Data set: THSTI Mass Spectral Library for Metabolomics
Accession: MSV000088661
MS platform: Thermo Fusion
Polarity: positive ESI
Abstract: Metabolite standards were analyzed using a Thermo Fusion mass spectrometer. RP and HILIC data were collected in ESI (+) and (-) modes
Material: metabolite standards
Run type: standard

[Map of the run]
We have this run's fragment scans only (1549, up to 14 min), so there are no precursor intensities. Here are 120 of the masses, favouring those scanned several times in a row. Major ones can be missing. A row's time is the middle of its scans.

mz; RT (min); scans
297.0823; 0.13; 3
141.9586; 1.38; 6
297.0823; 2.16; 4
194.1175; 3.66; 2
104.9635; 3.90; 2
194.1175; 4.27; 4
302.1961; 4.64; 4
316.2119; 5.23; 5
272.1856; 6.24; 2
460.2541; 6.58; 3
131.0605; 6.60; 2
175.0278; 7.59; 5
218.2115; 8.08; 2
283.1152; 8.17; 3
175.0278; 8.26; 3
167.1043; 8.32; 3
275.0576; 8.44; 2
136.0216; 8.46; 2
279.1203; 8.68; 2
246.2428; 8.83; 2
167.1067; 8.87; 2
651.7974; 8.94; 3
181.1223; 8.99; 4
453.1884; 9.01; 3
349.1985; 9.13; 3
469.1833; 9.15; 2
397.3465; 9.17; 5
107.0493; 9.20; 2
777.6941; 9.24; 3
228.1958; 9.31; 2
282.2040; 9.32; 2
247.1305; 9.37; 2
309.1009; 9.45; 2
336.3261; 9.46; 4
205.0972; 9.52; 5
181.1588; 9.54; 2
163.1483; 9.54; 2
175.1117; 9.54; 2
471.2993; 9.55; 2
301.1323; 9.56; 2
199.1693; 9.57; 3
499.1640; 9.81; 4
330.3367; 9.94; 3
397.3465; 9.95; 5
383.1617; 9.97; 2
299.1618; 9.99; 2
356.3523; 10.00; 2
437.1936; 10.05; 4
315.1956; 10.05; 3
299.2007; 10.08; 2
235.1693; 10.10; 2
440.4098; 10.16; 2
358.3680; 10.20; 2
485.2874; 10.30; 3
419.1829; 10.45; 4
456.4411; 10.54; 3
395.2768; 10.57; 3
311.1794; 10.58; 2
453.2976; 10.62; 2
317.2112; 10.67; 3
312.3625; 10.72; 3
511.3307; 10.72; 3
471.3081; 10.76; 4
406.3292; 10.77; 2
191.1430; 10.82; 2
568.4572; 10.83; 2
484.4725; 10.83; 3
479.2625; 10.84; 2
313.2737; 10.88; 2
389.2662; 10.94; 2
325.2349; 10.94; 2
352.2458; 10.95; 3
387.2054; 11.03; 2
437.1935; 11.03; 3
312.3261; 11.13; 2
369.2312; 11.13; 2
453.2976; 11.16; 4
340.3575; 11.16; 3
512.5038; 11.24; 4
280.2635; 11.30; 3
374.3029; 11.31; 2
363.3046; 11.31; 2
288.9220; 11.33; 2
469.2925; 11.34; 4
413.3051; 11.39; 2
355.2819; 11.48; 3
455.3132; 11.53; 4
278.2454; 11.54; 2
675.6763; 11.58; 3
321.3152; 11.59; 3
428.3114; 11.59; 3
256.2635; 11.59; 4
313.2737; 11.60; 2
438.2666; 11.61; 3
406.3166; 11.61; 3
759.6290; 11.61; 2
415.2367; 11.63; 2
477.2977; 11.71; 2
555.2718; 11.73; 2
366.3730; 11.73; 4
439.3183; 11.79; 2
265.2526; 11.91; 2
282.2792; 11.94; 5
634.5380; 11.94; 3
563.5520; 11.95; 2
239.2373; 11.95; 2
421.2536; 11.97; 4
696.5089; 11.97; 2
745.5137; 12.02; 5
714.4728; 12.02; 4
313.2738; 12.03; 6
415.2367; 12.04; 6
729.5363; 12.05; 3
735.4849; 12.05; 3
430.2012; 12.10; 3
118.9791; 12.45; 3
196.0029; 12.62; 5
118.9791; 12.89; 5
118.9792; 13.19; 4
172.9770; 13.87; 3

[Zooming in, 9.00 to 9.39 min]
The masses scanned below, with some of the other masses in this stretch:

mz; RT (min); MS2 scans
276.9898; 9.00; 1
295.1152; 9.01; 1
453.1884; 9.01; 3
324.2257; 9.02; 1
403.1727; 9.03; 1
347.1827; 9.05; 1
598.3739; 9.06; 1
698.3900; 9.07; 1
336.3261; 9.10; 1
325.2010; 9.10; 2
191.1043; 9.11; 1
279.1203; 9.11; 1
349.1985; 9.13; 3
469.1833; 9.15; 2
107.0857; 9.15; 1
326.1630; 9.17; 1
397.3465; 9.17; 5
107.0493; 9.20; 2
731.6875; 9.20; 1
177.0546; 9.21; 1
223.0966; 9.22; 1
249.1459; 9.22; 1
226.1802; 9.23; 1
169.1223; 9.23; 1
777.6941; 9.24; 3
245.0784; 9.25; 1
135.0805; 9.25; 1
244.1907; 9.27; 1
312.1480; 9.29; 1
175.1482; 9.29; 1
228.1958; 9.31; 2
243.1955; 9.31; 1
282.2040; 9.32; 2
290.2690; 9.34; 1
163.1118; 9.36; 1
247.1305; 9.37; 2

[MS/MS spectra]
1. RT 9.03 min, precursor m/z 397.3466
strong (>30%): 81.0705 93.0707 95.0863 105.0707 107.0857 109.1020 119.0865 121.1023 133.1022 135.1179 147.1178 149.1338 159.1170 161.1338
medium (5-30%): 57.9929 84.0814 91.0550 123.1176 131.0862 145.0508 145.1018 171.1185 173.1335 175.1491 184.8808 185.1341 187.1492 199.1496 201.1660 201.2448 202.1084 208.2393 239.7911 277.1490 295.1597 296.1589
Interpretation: Small ions: 159.1170 C12H15+, 145.1018 C11H13+, 145.0508 C7H5N4+, 131.0862 C10H11+, 107.0857 C8H11+, 84.0814 C5H10N+, 81.0705 C6H9+.

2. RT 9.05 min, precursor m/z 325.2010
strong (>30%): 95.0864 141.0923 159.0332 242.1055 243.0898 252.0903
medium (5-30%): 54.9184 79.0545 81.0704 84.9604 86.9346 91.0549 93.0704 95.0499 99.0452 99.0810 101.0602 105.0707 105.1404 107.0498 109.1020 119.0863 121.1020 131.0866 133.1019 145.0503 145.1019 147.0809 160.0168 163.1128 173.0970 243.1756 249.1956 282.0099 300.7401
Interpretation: Best ion formula, uncertain: C18H29O5+.

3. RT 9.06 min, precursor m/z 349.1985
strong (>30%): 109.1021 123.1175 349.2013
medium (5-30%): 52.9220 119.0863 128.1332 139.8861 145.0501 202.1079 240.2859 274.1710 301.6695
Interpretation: Small ions: 145.0501 C6H9O4+, 123.1175 C9H15+, 119.0863 C9H11+.

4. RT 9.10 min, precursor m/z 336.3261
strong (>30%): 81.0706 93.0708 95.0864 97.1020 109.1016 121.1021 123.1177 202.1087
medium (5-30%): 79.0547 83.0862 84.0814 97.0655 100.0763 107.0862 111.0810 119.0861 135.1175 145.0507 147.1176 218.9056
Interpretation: Tentatively the lipid FA 22:2 amide (C22H41NO, [M+H]+).
Annotated peaks:
79.0547 C6H7+
81.0706 C6H9+
83.0862 C6H11+
84.0814 C5H10N+
93.0708 C7H9+
95.0864 C7H11+
97.0655 C6H9O+
97.1020 C7H13+
100.0763 C5H10NO+
107.0862 C8H11+
109.1016 C8H13+
111.0810 C7H11O+
119.0861 C9H11+
121.1021 C9H13+
123.1177 C9H15+
135.1175 C10H15+
147.1176 C11H15+

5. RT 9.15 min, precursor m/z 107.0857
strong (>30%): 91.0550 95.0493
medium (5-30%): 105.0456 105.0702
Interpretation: Ion formula C8H11+; adduct and structure open.
Ranked candidates:
O-Xylene, Cc1ccccc1C as [M+H]+: 0.22
5,6-dimethylcyclohexa-2,4-dien-1-ol, CC1=CC=CC(O)C1C as [M+H-H2O]+: 0.08
Cc1cccc(C)c1 as [M+H]+: 0.06
2,5-dimethylcyclohexa-2,4-dien-1-ol, CC1=CC=C(C)C(O)C1 as [M+H-H2O]+: 0.06
P-Xylene, Cc1ccc(C)cc1 as [M+H]+: 0.04
not listed: 0.54
Annotated peaks:
91.0550 C7H7+ loss of CH4

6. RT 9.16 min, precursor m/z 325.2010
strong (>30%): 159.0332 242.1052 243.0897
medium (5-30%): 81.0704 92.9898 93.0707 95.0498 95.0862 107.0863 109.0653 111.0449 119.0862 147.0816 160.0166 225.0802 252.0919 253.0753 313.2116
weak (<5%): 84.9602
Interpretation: Small ions: 119.0862 C9H11+, 109.0653 C7H9O+, 95.0862 C7H11+, 95.0498 C6H7O+, 81.0704 C6H9+.

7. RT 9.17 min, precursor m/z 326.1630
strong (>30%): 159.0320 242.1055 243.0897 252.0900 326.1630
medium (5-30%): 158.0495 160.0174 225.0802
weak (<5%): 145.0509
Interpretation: Likely metal adduct ion.

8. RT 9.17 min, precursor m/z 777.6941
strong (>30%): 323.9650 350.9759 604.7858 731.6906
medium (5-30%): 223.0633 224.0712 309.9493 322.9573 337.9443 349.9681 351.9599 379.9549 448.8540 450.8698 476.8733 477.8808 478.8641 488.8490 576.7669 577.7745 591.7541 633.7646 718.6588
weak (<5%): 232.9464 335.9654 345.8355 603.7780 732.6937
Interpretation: Ion formula C47H94NaO6+; adduct and structure open. Much of the strong signal is not assigned to this ion.

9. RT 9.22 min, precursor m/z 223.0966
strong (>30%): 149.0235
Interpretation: Ion C12H15O4+, likely [M+H]+ of C12H14O4; structure open.
Ranked candidates for C12H14O4 [M+H]+:
Diethyl phthalate, CCOC(=O)c1ccccc1C(=O)OCC: 0.39
Monobutyl phthalate, CCCCOC(=O)c1ccccc1C(=O)O: 0.09
not listed: 0.52
Annotated peaks:
149.0235 C8H5O3+ loss of C4H10O

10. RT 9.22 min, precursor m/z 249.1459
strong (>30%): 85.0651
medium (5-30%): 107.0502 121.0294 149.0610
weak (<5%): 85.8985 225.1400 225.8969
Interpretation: Ion formula C13H22NaO3+; adduct and structure open. This ion alone may not settle the call.
Annotated peaks:
85.0651 C5H9O+
107.0502 C7H7O+

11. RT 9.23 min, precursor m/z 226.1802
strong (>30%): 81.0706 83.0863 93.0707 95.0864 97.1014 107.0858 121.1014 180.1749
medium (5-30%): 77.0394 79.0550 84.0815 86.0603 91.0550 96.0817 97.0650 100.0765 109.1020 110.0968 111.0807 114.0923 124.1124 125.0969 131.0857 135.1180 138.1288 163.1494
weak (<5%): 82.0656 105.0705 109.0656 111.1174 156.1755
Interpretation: Ion formula C13H24NO2+; adduct and structure open.
Annotated peaks:
77.0394 C6H5+
79.0550 C6H7+
81.0706 C6H9+
82.0656 C5H8N+
83.0863 C6H11+
84.0815 C5H10N+
86.0603 C4H8NO+
91.0550 C7H7+
93.0707 C7H9+
95.0864 C7H11+
96.0817 C6H10N+
97.0650 C6H9O+
97.1014 C7H13+
100.0765 C5H10NO+
105.0705 C8H9+
107.0858 C8H11+
109.0656 C7H9O+
109.1020 C8H13+
110.0968 C7H12N+
111.0807 C7H11O+
111.1174 C8H15+
114.0923 C6H12NO+
121.1014 C9H13+
124.1124 C8H14N+
125.0969 C8H13O+
131.0857 C10H11+
135.1180 C10H15+ loss of C3H9NO2
138.1288 C9H16N+ loss of C4H8O2
156.1755 C10H22N+ loss of C3H2O2
163.1494 C12H19+ loss of CH5NO2
180.1749 C12H22N+ loss of CH2O2

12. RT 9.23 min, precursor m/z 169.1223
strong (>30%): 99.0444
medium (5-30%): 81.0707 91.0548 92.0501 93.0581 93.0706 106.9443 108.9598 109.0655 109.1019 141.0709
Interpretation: Ion C10H17O2+, likely [M+H]+ of C10H16O2; structure open.
Ranked candidates for C10H16O2 [M+H]+:
2-hydroxy-3-(2-methylbutyl)cyclopent-2-en-1-one, CCC(C)CC1=C(O)C(=O)CC1: 0.07
6-ethyl-2-propan-2-yl-2,3-dihydropyran-4-one, CCC1=CC(=O)CC(C(C)C)O1: 0.05
not listed: 0.88
Annotated peaks:
81.0707 C6H9+ loss of C4H8O2
91.0548 C7H7+
93.0706 C7H9+ loss of C3H8O2
99.0444 C5H7O2+ loss of C5H10
109.0655 C7H9O+ loss of C3H8O
109.1019 C8H13+ loss of C2H4O2

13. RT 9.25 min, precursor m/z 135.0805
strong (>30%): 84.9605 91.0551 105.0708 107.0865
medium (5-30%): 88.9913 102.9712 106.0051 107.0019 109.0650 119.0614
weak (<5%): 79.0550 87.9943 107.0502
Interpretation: Ion formula C9H11O+; adduct and structure open. Class: Benzene and substituted derivatives.
Ranked candidates for C9H10O [M+H]+:
2,4-Dimethylbenzaldehyde, Cc1ccc(C=O)c(C)c1: 0.09
3,4-Dimethylbenzaldehyde, Cc1ccc(C=O)cc1C: 0.05
not listed: 0.86
Annotated peaks:
79.0550 C6H7+ loss of C3H4O
91.0551 C7H7+ loss of C2H4O
105.0708 C8H9+ loss of CH2O
107.0502 C7H7O+ loss of C2H4
107.0865 C8H11+ loss of CO
109.0650 C7H9O+ loss of C2H2

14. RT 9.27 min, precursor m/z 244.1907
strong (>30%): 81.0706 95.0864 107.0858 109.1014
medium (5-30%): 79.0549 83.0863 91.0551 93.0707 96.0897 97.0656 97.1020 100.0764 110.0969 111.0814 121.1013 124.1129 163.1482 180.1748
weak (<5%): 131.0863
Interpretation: Ion C13H26NO3+, likely [M+H]+ of C13H25NO3; structure open.
Ranked candidates for C13H25NO3 [M+H]+:
13-amino-13-oxotridecanoic acid, NC(=O)CCCCCCCCCCCC(=O)O (in silico): 0.13
not listed: 0.87
Annotated peaks:
79.0549 C6H7+
81.0706 C6H9+
83.0863 C6H11+
91.0551 C7H7+
93.0707 C7H9+
95.0864 C7H11+
97.0656 C6H9O+
97.1020 C7H13+
100.0764 C5H10NO+
107.0858 C8H11+
109.1014 C8H13+
110.0969 C7H12N+
111.0814 C7H11O+
121.1013 C9H13+
124.1129 C8H14N+
131.0863 C10H11+
163.1482 C12H19+
180.1748 C12H22N+ loss of CH2O2 + H2O

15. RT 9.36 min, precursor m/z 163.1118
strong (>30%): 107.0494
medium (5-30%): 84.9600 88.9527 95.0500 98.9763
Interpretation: Ion formula C11H15O+; adduct and structure open.
Annotated peaks:
95.0500 C6H7O+ loss of C5H8
107.0494 C7H7O+ loss of C4H8

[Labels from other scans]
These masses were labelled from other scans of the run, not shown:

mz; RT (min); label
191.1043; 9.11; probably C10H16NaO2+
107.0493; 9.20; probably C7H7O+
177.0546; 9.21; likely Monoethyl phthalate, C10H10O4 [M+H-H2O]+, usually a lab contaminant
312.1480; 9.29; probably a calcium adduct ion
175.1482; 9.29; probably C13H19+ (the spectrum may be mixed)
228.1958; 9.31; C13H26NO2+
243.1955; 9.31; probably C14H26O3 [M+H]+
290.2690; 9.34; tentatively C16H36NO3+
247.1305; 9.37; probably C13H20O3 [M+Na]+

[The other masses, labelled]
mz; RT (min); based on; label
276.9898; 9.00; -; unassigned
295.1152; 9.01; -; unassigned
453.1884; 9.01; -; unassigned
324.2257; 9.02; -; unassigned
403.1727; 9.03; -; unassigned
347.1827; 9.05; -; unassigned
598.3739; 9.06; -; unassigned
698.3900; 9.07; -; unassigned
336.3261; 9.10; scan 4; tentatively FA 22:2 amide, C22H41NO [M+H]+, usually a lab contaminant
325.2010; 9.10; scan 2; tentatively C18H29O5+
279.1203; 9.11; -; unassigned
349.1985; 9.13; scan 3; unassigned
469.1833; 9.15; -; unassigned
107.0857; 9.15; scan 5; C8H11+
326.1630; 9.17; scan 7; probably a metal adduct ion
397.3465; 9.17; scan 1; unassigned
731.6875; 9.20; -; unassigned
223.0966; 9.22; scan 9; probably C12H14O4 [M+H]+
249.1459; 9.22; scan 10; probably C13H22NaO3+
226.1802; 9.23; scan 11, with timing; probably [M+H-H2O]+ of the molecule that gives 244.1907 (C13H25NO3)
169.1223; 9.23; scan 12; probably C10H16O2 [M+H]+
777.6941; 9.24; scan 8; probably C47H94NaO6+ (the spectrum may be mixed)
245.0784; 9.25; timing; probably [M+Na]+ of the molecule that gives 223.0966 (C12H14O4)
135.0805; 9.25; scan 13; C9H11O+
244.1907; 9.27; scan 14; probably C13H25NO3 [M+H]+
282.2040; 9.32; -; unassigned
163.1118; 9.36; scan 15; C11H15O+

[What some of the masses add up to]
- At 9.22 min, 2 masses probably come from one molecule, C12H14O4: 223.0966 [M+H]+ and 245.0784 [M+Na]+.
- At 9.27 min, 2 masses probably come from one molecule, C13H25NO3: 244.1907 [M+H]+ and 226.1802 [M+H-H2O]+.